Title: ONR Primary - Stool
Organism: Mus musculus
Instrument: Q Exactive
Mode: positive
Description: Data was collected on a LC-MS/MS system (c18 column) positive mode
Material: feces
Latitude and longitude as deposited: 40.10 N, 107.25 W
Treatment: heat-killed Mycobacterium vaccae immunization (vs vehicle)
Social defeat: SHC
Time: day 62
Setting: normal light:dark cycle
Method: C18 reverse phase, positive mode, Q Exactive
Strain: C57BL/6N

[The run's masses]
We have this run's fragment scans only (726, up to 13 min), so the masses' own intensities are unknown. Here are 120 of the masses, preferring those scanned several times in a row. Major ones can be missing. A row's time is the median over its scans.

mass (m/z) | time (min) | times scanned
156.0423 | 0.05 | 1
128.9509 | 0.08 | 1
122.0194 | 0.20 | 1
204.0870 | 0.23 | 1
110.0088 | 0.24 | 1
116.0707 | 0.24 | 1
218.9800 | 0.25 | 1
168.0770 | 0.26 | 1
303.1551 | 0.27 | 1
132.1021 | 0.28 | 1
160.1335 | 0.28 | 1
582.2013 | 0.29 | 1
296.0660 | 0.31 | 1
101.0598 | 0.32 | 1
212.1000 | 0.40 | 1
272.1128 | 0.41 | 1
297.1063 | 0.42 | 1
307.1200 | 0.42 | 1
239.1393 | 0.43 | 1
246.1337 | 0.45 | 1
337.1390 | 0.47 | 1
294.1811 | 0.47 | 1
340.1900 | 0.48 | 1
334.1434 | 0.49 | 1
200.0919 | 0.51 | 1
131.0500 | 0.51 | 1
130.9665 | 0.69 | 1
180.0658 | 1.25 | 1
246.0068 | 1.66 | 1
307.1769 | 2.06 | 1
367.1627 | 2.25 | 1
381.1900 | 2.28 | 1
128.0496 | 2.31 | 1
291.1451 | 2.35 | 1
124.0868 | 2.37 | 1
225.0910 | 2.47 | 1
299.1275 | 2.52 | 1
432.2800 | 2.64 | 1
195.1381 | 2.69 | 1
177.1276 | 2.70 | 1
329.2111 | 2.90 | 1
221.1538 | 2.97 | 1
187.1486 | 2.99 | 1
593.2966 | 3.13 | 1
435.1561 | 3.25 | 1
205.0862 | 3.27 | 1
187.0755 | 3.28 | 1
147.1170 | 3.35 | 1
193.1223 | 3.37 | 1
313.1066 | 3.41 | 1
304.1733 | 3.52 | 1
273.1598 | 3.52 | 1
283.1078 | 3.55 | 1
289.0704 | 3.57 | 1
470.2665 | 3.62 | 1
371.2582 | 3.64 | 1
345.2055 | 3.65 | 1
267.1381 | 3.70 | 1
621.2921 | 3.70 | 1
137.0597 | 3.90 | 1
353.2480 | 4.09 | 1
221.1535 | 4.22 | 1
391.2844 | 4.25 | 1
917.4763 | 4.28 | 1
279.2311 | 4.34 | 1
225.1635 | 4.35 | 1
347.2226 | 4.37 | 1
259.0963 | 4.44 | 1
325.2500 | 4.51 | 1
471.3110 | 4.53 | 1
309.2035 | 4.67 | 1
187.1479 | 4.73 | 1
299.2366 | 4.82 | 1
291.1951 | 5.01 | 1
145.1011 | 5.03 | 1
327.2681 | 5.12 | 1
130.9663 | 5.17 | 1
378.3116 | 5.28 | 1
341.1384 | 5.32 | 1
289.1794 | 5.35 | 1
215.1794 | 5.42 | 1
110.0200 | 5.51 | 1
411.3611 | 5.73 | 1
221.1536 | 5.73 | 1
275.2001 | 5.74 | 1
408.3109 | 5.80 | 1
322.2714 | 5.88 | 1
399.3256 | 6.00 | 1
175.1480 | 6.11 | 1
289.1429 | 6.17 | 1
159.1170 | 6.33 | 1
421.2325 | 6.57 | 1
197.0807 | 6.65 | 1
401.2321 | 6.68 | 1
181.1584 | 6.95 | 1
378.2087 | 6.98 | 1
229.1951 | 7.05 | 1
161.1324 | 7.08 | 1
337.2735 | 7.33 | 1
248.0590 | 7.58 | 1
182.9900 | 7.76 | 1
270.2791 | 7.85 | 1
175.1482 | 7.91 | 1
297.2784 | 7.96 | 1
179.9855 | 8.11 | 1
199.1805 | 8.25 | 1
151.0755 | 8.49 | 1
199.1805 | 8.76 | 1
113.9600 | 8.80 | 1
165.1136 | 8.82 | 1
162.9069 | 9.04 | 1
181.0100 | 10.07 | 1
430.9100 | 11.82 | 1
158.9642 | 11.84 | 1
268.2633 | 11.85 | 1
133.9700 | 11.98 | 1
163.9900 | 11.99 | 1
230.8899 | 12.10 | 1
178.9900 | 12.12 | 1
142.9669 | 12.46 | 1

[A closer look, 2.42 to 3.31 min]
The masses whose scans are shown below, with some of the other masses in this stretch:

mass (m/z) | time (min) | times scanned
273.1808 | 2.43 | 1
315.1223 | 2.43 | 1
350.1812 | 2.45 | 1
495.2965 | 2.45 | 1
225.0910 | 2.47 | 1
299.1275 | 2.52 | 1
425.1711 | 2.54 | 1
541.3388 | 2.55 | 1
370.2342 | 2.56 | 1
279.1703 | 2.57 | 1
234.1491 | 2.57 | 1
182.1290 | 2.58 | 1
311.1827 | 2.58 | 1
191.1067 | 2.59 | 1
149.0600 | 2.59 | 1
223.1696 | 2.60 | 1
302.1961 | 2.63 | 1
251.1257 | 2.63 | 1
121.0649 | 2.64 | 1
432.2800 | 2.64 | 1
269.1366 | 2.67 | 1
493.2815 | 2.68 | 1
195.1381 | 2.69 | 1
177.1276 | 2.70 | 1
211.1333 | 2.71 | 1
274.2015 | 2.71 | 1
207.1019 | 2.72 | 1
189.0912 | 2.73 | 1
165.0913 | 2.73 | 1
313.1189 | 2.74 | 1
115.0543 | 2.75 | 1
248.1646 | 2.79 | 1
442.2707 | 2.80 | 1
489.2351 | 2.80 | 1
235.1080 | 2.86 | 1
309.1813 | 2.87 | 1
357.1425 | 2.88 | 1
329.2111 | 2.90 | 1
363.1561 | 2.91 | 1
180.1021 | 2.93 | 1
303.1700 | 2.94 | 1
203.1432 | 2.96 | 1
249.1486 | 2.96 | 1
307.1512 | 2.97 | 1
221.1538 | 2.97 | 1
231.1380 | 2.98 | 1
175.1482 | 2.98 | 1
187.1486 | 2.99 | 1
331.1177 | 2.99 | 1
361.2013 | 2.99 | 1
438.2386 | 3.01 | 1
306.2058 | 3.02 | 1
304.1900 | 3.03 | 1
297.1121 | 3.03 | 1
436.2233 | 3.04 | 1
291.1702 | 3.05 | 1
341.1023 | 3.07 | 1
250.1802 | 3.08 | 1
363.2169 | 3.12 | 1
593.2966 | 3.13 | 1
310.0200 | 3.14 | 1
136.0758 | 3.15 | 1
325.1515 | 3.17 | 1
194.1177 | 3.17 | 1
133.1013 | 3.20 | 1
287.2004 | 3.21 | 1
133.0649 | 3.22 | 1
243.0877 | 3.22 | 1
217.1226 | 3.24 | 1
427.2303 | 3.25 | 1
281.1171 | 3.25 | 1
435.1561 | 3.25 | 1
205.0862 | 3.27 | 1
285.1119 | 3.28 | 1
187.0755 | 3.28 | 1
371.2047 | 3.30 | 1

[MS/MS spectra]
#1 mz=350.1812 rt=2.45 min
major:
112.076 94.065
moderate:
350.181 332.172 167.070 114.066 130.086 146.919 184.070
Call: Formula C15H27NO8 ([M+H]+), rings plus double bonds: 3. No structure assigned.
Assigned peaks: 94.065 C6H8N+; 112.076 C6H10NO+; 130.086 C6H12NO2+; 167.070 C9H11O3+; 332.172 C15H26NO7+ (loss of H2O); 350.181 C15H28NO8+ (precursor)

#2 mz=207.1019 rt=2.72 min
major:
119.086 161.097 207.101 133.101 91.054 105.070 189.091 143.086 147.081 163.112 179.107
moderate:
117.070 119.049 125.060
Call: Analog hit: 2-Methyl-3-methoxy-4-phenylbutyric acid | COC(Cc1ccccc1)C(C)C(=O)O | [M+H]+ | delta -2.0157 | -H2. Ion C12H15O3+, neutral C12H14O3. The formula is firmer than the structure.
Assigned peaks: 91.054 C7H7+; 105.070 C8H9+; 117.070 C9H9+ (loss of C3H6O3); 119.086 C9H11+ (loss of C3H4O3); 133.101 C10H13+ (loss of C2H2O3); 143.086 C11H11+ (loss of CH2O2 + H2O); 147.081 C10H11O+ (loss of C2H4O2); 161.097 C11H13O+ (loss of CH2O2); 163.112 C11H15O+ (loss of CO2); 179.107 C11H15O2+ (loss of CO); 189.091 C12H13O2+ (loss of H2O); 207.101 C12H15O3+ (precursor)

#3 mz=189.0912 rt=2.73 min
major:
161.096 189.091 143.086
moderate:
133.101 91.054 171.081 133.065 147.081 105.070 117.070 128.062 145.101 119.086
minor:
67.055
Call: Appears at about the same time as scan 2, and together they fit one molecule, C12H14O3, as [M+H]+ there and [M+H-H2O]+ here. The ion is then C12H13O2+.
Assigned peaks: 67.055 C5H7+; 91.054 C7H7+ (loss of C5H6O2); 105.070 C8H9+ (loss of C4H4O2); 117.070 C9H9+ (loss of C3H4O2); 119.086 C9H11+ (loss of C3H2O2); 133.065 C9H9O+ (loss of C3H4O); 133.101 C10H13+ (loss of C2O2); 143.086 C11H11+ (loss of CH2O2); 145.101 C11H13+ (loss of CO2); 147.081 C10H11O+ (loss of C2H2O); 161.096 C11H13O+ (loss of CO); 171.081 C12H11O+ (loss of H2O); 189.091 C12H13O2+ (precursor)

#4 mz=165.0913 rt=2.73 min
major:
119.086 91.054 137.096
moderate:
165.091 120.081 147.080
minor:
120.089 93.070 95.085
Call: Precursor ion composition C10H13O2+; no structure assigned.
Assigned peaks: 91.054 C7H7+ (loss of C3H6O2); 119.086 C9H11+ (loss of CH2O2); 137.096 C9H13O+ (loss of CO); 147.080 C10H11O+ (loss of H2O); 165.091 C10H13O2+ (precursor)

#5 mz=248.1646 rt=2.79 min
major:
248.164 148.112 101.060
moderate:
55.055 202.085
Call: Ion formula C15H22NO2+; adduct and structure open. (p = 0.99).
Assigned peaks: 55.055 C4H7+; 101.060 C5H9O2+; 148.112 C10H14N+; 248.164 C15H22NO2+ (precursor)

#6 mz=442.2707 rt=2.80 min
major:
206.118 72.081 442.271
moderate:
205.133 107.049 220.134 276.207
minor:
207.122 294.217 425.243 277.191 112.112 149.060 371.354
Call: Likely formula C25H35N3O4 ([M+H]+, ion C25H36N3O4+). (p = 0.96). Likely class: Phenols.
Possible structures for C25H35N3O4 [M+H]+ (probability): NCCCCN(CCCNC(=O)CCc1ccc(O)cc1)C(=O)CCc1ccc(O)cc1 (in silico) (17%); O=C(CCc1ccc(O)cc1)NCCCCNCCCNC(=O)CCc1ccc(O)cc1 (in silico) (3%); not listed (80%)
Assigned peaks: 72.081 C4H10N+; 107.049 C7H7O+; 205.133 C12H17N2O+; 206.118 C12H16NO2+; 220.134 C13H18NO2+; 276.207 C16H26N3O+; 442.271 C25H36N3O4+ (precursor)

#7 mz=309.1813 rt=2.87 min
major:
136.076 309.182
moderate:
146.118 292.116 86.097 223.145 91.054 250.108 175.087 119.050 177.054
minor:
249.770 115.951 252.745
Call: Likely formula C16H24N2O4 ([M+H]+, ion C16H25N2O4+). (p = 0.94). Likely class: Carboxylic acids and derivatives.
Possible structures for C16H24N2O4 [M+H]+ (probability): COC(=O)C(CC(C)C)NC(=O)C(N)Cc1ccc(O)cc1 (in silico) (21%); not listed (79%)
Assigned peaks: 86.097 C5H12N+; 91.054 C7H7+; 119.050 C8H7O+; 136.076 C8H10NO+; 146.118 C7H16NO2+; 175.087 C10H11N2O+; 223.145 C12H19N2O2+ (loss of C4H6O2); 250.108 C13H16NO4+ (loss of C3H9N); 309.182 C16H25N2O4+ (precursor)

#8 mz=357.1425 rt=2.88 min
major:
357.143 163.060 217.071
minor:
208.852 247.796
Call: Ion formula C17H22N2NaO5+; adduct and structure open. This ion alone may not settle the call. (p = 0.92).
Assigned peaks: 163.060 C6H11O5+; 217.071 C10H12NNaO3+•; 357.143 C17H22N2NaO5+ (precursor)

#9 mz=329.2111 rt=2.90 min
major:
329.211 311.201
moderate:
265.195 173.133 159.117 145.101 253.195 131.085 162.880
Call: Ion formula C21H29O3+; adduct and structure open. (p = 0.99).
Possible structures (probability): CC1OC(=O)C23CC=C4C(CCC5CC(=O)CCC45C)C2CCC13 as [M+H]+ (20%); CC12CCC(O)CC1=CCC1C2CCC2(C)C1CC1OC12C(=O)CO as [M+H-H2O]+ (6%); CC12CCC3C(CCC4CC(=O)CCC43C)C1=CC=C2C(=O)CO as [M+H]+ (5%); not listed (69%)
Assigned peaks: 131.085 C10H11+; 145.101 C11H13+; 159.117 C12H15+; 173.133 C13H17+; 253.195 C19H25+ (loss of C2H4O3); 265.195 C20H25+ (loss of CH2O2 + H2O); 311.201 C21H27O2+ (loss of H2O); 329.211 C21H29O3+ (precursor)

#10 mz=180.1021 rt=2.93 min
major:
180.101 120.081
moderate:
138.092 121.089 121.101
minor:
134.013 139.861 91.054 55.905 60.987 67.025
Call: Ion formula C10H14NO2+; adduct and structure open. (p = 1.00).
Assigned peaks: 91.054 C7H7+ (loss of C3H7NO2); 120.081 C8H10N+ (loss of C2H4O2); 121.089 C8H11N+•; 121.101 C9H13+ (loss of CHNO2); 138.092 C8H12NO+ (loss of C2H2O); 180.101 C10H14NO2+ (precursor)

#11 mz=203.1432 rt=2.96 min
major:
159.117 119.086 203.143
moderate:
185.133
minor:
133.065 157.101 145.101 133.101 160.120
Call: Ion formula C14H19O+; adduct and structure open. Possibly formed in the source. (p = 0.99).
Assigned peaks: 119.086 C9H11+ (loss of C5H8O); 133.065 C9H9O+ (loss of C5H10); 159.117 C12H15+ (loss of C2H4O); 185.133 C14H17+ (loss of H2O); 203.143 C14H19O+ (precursor)

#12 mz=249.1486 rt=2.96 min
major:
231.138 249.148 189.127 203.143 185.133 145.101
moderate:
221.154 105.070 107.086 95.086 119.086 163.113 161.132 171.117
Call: Ion formula C15H21O3+; adduct and structure open. (p = 1.00). Likely class: Prenol lipids.
Assigned peaks: 95.086 C7H11+; 105.070 C8H9+; 107.086 C8H11+; 119.086 C9H11+; 145.101 C11H13+; 161.132 C12H17+ (loss of C3H4O3); 163.113 C11H15O+ (loss of C4H6O2); 171.117 C13H15+ (loss of C2H6O3); 185.133 C14H17+ (loss of CH2O2 + H2O); 189.127 C13H17O+ (loss of C2H4O2); 203.143 C14H19O+ (loss of CH2O2); 221.154 C14H21O2+ (loss of CO); 231.138 C15H19O2+ (loss of H2O); 249.148 C15H21O3+ (precursor)

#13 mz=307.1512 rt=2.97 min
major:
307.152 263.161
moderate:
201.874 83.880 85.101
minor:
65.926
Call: Ion formula C15H24NaO5+; adduct and structure open. (p = 0.91).
Assigned peaks: 85.101 C6H13+; 263.161 C14H24NaO3+ (loss of CO2); 307.152 C15H24NaO5+ (precursor)

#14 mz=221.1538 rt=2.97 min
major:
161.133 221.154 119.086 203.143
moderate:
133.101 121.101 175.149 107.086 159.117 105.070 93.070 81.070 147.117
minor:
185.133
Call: Ion formula C14H21O2+; adduct and structure open. (p = 1.00).
Assigned peaks: 81.070 C6H9+; 93.070 C7H9+; 105.070 C8H9+; 107.086 C8H11+; 119.086 C9H11+; 121.101 C9H13+; 133.101 C10H13+ (loss of C4H8O2); 147.117 C11H15+ (loss of C3H6O2); 159.117 C12H15+ (loss of C2H6O2); 161.133 C12H17+ (loss of C2H4O2); 175.149 C13H19+ (loss of CH2O2); 185.133 C14H17+ (loss of 2 H2O); 203.143 C14H19O+ (loss of H2O); 221.154 C14H21O2+ (precursor)

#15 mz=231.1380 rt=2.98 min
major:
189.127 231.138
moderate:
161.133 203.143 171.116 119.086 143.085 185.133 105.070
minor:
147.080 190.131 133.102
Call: Ion formula C15H19O2+; adduct and structure open. (p = 1.00).
Assigned peaks: 105.070 C8H9+; 119.086 C9H11+; 143.085 C11H11+ (loss of C4H8O2); 161.133 C12H17+ (loss of C3H2O2); 171.116 C13H15+ (loss of C2H4O2); 185.133 C14H17+ (loss of CH2O2); 189.127 C13H17O+ (loss of C2H2O); 203.143 C14H19O+ (loss of CO); 231.138 C15H19O2+ (precursor)

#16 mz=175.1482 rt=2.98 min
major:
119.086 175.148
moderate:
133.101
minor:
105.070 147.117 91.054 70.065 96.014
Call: Ion formula C13H19+; adduct and structure open. (p = 0.99).
Assigned peaks: 105.070 C8H9+ (loss of C5H10); 119.086 C9H11+ (loss of C4H8); 133.101 C10H13+ (loss of C3H6); 175.148 C13H19+ (precursor)

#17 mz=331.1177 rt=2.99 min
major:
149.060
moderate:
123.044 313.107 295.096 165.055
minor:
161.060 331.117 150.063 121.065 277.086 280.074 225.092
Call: Likely formula C18H18O6 ([M+H]+, ion C18H19O6+). (p = 0.99). Likely class: Furanoid lignans.
Possible structures for C18H18O6 [M+H]+ (probability): 3,4-bis[(3,4-dihydroxyphenyl)methyl]oxolan-2-one, O=C1OCC(Cc2ccc(O)c(O)c2)C1Cc1ccc(O)c(O)c1 (13%); O=C1OCC(Cc2cc(O)cc(O)c2)C1Cc1cc(O)cc(O)c1 (in silico) (6%); not listed (81%)
Assigned peaks: 123.044 C7H7O2+; 149.060 C9H9O2+; 161.060 C10H9O2+; 165.055 C9H9O3+; 295.096 C18H15O4+ (loss of 2 H2O); 313.107 C18H17O5+ (loss of H2O); 331.117 C18H19O6+ (precursor)

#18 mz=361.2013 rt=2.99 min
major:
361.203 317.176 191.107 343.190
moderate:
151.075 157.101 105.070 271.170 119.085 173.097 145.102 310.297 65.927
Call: Ion formula C21H29O5+; adduct and structure open. (p = 0.99).
Assigned peaks: 105.070 C8H9+; 119.085 C9H11+; 145.102 C11H13+; 151.075 C9H11O2+; 157.101 C12H13+; 173.097 C12H13O+; 191.107 C12H15O2+; 271.170 C18H23O2+ (loss of C3H6O3); 317.176 C19H25O4+ (loss of C2H4O); 343.190 C21H27O4+ (loss of H2O); 361.203 C21H29O5+ (precursor)

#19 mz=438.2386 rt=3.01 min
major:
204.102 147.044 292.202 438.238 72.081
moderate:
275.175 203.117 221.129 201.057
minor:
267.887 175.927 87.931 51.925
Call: C25H31N3O4, [M+H]+: Dicoumaroyl Spermidine or an isomer (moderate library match). O=C(C=Cc1ccc(O)cc1)NCCCCNCCCNC(=O)C=Cc1ccc(O)cc1. Class: Benzenoids / Benzene and substituted derivatives.
Assigned peaks: 72.081 C4H10N+; 147.044 C9H7O2+; 203.117 C12H15N2O+; 204.102 C12H14NO2+; 221.129 C12H17N2O2+; 275.175 C16H23N2O2+; 292.202 C16H26N3O2+; 438.238 C25H32N3O4+ (precursor)

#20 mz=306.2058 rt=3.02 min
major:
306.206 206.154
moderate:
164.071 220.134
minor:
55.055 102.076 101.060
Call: Ion formula C18H28NO3+; adduct and structure open. (p = 0.97).
Assigned peaks: 55.055 C4H7+; 101.060 C5H9O2+; 164.071 C9H10NO2+; 206.154 C13H20NO+; 220.134 C13H18NO2+ (loss of C5H10O); 306.206 C18H28NO3+ (precursor)

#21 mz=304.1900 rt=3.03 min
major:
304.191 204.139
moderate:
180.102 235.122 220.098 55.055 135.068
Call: Ion formula C18H26NO3+; adduct and structure open. (p = 0.93).
Assigned peaks: 55.055 C4H7+; 135.068 C8H9NO+•; 180.102 C10H14NO2+; 204.139 C13H18NO+; 220.098 C12H14NO3+ (loss of C6H12); 235.122 C13H17NO3+•; 304.191 C18H26NO3+ (precursor)

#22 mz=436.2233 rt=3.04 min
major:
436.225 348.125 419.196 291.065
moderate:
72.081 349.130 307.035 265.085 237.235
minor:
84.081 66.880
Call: Likely formula C25H29N3O4 ([M+H]+, ion C25H30N3O4+). (p = 0.95).
Possible structures for C25H29N3O4 [M+H]+ (probability): Cadabicine, O=C1C=Cc2ccc(O)c(c2)Oc2ccc(cc2)C=CC(=O)NCCCNCCCCN1 (22%); O=C1C=Cc2ccc(cc2)Oc2cc(ccc2O)C=CC(=O)NCCCNCCCCN1 (in silico) (6%); not listed (72%)
Assigned peaks: 72.081 C4H10N+; 84.081 C5H10N+; 291.065 C18H11O4+; 348.125 C21H18NO4+ (loss of C4H12N2); 419.196 C25H27N2O4+ (loss of NH3); 436.225 C25H30N3O4+ (precursor)

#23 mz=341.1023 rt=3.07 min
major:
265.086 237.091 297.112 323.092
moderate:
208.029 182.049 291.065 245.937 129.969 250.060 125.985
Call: Likely formula C19H16O6 ([M+H]+, ion C19H17O6+). (p = 0.93).
Assigned peaks: 237.091 C16H13O2+; 265.086 C17H13O3+ (loss of C2H4O3); 291.065 C18H11O4+; 297.112 C18H17O4+ (loss of CO2); 323.092 C19H15O5+ (loss of H2O)

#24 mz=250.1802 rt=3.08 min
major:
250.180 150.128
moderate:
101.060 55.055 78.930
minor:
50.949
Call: Ion formula C15H24NO2+; adduct and structure open. (p = 0.99).
Assigned peaks: 55.055 C4H7+; 101.060 C5H9O2+; 150.128 C10H16N+; 250.180 C15H24NO2+ (precursor)

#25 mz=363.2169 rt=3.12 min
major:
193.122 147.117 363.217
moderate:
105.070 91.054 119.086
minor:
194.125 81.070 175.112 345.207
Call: Likely formula C21H30O5 ([M+H]+, ion C21H31O5+). (p = 0.73).
Assigned peaks: 91.054 C7H7+; 105.070 C8H9+; 119.086 C9H11+; 147.117 C11H15+; 193.122 C12H17O2+; 363.217 C21H31O5+ (precursor)

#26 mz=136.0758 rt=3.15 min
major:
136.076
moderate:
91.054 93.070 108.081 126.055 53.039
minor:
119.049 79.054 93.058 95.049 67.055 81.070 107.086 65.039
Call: Ion formula C8H10NO+; adduct and structure open. (p = 1.00).
Assigned peaks: 53.039 C4H5+ (loss of C4H5NO); 65.039 C5H5+ (loss of C3H5NO); 67.055 C5H7+ (loss of C3H3NO); 79.054 C6H7+ (loss of C2H3NO); 81.070 C6H9+ (loss of C2HNO); 91.054 C7H7+ (loss of CH3NO); 93.070 C7H9+ (loss of HNCO); 95.049 C6H7O+ (loss of C2H3N); 108.081 C7H10N+ (loss of CO); 119.049 C8H7O+ (loss of NH3); 136.076 C8H10NO+ (precursor)

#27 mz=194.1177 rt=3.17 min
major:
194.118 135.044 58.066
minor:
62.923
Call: Likely formula C11H15NO2 ([M+H]+, ion C11H16NO2+). (p = 0.94).
Possible structures for C11H15NO2 [M+H]+ (probability): 1,3-Benzodioxolylbutanamine, CCC(N)Cc1ccc2c(c1)OCO2 (27%); 3-[[ethyl(methyl)amino]methyl]benzoic acid, CCN(C)Cc1cccc(C(=O)O)c1 (7%); CNC(C)Cc1cccc(C(=O)O)c1 (in silico) (3%); not listed (63%)
Assigned peaks: 58.066 C3H8N+; 135.044 C8H7O2+ (loss of C3H9N); 194.118 C11H16NO2+ (precursor)

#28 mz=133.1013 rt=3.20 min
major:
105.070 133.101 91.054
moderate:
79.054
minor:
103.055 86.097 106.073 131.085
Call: Ion formula C10H13+; adduct and structure open. (p = 1.00).
Assigned peaks: 79.054 C6H7+ (loss of C4H6); 91.054 C7H7+ (loss of C3H6); 105.070 C8H9+ (loss of C2H4); 133.101 C10H13+ (precursor)

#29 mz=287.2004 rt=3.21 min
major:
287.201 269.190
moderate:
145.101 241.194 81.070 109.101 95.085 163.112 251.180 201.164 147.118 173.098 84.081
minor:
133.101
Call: Formula only (level 4): ion C19H27O2+; adduct uncertain.
Assigned peaks: 81.070 C6H9+; 95.085 C7H11+; 109.101 C8H13+; 133.101 C10H13+; 145.101 C11H13+; 147.118 C11H15+; 163.112 C11H15O+; 201.164 C15H21+ (loss of C4H6O2); 241.194 C18H25+ (loss of CH2O2); 251.180 C19H23+ (loss of 2 H2O); 269.190 C19H25O+ (loss of H2O); 287.201 C19H27O2+ (precursor)

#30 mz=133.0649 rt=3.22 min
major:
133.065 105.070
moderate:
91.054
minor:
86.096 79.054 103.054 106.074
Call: Ion formula C9H9O+; adduct and structure open. (p = 1.00).
Assigned peaks: 79.054 C6H7+ (loss of C3H2O); 91.054 C7H7+ (loss of C2H2O); 105.070 C8H9+ (loss of CO); 133.065 C9H9O+ (precursor)

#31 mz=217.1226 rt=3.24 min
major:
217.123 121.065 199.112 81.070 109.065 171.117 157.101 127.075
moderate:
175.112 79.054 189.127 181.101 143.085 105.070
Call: Ion formula C14H17O2+; adduct and structure open. (p = 0.99).
Assigned peaks: 79.054 C6H7+; 81.070 C6H9+; 105.070 C8H9+; 109.065 C7H9O+; 121.065 C8H9O+ (loss of C6H8O); 127.075 C7H11O2+ (loss of C7H6); 143.085 C11H11+ (loss of C3H6O2); 157.101 C12H13+ (loss of C2H4O2); 171.117 C13H15+ (loss of CH2O2); 175.112 C12H15O+ (loss of C2H2O); 181.101 C14H13+ (loss of 2 H2O); 189.127 C13H17O+ (loss of CO); 199.112 C14H15O+ (loss of H2O); 217.123 C14H17O2+ (precursor)

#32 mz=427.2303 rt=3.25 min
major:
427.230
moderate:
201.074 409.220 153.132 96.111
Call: Ion formula C20H36NaO8+; adduct and structure open. (p = 0.97).
Assigned peaks: 201.074 C7H14NaO5+; 409.220 C20H34NaO7+ (loss of H2O); 427.230 C20H36NaO8+ (precursor)

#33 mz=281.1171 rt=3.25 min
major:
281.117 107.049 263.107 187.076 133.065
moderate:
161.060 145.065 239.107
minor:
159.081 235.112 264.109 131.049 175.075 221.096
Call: Ion formula C18H17O3+; adduct and structure open. (p = 1.00).
Possible structures (probability): Enterolactone, O=C1OCC(Cc2cccc(O)c2)C1Cc1cccc(O)c1 as [M+H-H2O]+ (24%); O=CC(=Cc1ccc(O)cc1)CC=Cc1ccc(O)cc1 as [M+H]+ (9%); not listed (67%)
Assigned peaks: 107.049 C7H7O+; 133.065 C9H9O+; 145.065 C10H9O+; 159.081 C11H11O+; 161.060 C10H9O2+; 187.076 C12H11O2+ (loss of C6H6O); 235.112 C17H15O+ (loss of CH2O2); 239.107 C16H15O2+ (loss of C2H2O); 263.107 C18H15O2+ (loss of H2O); 281.117 C18H17O3+ (precursor)

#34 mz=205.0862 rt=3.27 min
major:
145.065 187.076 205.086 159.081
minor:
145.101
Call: Ion formula C12H13O3+; adduct and structure open. (p = 1.00).
Assigned peaks: 145.065 C10H9O+ (loss of C2H4O2); 159.081 C11H11O+ (loss of CH2O2); 187.076 C12H11O2+ (loss of H2O); 205.086 C12H13O3+ (precursor)

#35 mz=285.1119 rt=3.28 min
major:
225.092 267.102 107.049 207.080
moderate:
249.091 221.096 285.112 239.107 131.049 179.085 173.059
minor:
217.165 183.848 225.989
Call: Likely formula C17H16O4 ([M+H]+, ion C17H17O4+). (p = 0.95).
Assigned peaks: 107.049 C7H7O+; 131.049 C9H7O+; 173.059 C11H9O2+; 179.085 C14H11+; 207.080 C15H11O+ (loss of C2H6O3); 221.096 C16H13O+ (loss of CH2O2 + H2O); 225.092 C15H13O2+ (loss of C2H4O2); 239.107 C16H15O2+ (loss of CH2O2); 249.091 C17H13O2+ (loss of 2 H2O); 267.102 C17H15O3+ (loss of H2O); 285.112 C17H17O4+ (precursor)

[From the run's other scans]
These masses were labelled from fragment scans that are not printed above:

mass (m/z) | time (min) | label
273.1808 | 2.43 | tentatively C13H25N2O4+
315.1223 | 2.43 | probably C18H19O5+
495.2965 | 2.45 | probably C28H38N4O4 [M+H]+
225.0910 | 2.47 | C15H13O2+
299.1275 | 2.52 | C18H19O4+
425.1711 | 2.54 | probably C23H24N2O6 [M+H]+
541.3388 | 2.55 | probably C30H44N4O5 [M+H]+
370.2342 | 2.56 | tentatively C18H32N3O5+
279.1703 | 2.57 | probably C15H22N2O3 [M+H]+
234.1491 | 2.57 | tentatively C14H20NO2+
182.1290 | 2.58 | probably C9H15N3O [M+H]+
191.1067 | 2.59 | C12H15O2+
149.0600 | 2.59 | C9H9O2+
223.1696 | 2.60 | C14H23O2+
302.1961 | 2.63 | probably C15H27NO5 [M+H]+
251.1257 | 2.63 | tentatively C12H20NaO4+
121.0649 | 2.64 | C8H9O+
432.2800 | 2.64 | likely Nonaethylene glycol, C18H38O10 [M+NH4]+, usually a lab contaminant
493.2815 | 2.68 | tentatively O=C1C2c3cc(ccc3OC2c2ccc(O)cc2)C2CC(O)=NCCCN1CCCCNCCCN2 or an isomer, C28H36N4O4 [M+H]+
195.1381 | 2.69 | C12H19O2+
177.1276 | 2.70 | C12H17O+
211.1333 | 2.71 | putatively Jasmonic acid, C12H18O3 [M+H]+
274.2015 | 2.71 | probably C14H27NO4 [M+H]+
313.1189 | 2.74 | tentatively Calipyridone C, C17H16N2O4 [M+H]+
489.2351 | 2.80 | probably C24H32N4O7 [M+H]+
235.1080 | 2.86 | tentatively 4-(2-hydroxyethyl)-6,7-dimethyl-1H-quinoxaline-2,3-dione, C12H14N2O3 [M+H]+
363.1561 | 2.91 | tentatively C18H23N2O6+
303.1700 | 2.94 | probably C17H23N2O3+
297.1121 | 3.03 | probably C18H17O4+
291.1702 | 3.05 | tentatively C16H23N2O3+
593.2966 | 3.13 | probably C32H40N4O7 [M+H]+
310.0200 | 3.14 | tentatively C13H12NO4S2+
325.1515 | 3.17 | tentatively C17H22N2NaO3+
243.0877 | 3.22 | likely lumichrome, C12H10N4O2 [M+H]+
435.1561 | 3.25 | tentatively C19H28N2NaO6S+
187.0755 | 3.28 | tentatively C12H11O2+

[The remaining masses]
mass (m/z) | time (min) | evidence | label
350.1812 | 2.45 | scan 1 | probably C15H27NO8 [M+H]+
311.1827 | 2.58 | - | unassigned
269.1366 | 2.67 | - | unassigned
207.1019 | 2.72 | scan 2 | probably C12H14O3 [M+H]+
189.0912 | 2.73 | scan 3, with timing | probably [M+H-H2O]+ of the molecule that gives 207.1019 (C12H14O3)
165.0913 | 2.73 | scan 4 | C10H13O2+
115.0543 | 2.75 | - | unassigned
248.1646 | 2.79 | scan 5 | C15H22NO2+
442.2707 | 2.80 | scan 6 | probably C25H35N3O4 [M+H]+
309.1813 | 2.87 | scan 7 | probably C16H24N2O4 [M+H]+
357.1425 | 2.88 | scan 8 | probably C17H22N2NaO5+
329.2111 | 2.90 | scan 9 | C21H29O3+
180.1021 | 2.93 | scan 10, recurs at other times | C10H14NO2+ (perhaps background, or a peak's tail)
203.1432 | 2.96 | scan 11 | C14H19O+
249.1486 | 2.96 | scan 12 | C15H21O3+
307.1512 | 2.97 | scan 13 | C15H24NaO5+
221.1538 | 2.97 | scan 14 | C14H21O2+
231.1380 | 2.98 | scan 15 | C15H19O2+
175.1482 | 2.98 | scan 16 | C13H19+
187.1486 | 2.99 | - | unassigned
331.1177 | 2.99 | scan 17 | probably C18H18O6 [M+H]+
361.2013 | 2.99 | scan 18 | C21H29O5+
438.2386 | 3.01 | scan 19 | tentatively Dicoumaroyl Spermidine or an isomer, C25H31N3O4 [M+H]+
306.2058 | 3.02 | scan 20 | C18H28NO3+
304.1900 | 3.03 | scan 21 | C18H26NO3+
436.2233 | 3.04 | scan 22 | probably C25H29N3O4 [M+H]+
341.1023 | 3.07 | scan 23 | probably C19H16O6 [M+H]+
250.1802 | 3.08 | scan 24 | C15H24NO2+
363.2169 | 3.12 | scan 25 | probably C21H30O5 [M+H]+
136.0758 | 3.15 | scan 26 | C8H10NO+
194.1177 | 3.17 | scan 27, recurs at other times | probably C11H15NO2 [M+H]+ (perhaps background, or a peak's tail)
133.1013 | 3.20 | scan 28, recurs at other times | C10H13+ (perhaps background, or a peak's tail)
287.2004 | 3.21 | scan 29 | C19H27O2+
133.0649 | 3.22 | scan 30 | C9H9O+
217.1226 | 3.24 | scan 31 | C14H17O2+
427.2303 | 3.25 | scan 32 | C20H36NaO8+
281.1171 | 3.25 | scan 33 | C18H17O3+
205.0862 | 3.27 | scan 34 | C12H13O3+
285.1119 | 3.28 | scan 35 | probably C17H16O4 [M+H]+
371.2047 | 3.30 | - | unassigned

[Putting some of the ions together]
- At 2.72 min, 2 masses probably come from one molecule, C12H14O3: 207.1019 [M+H]+ and 189.0912 [M+H-H2O]+.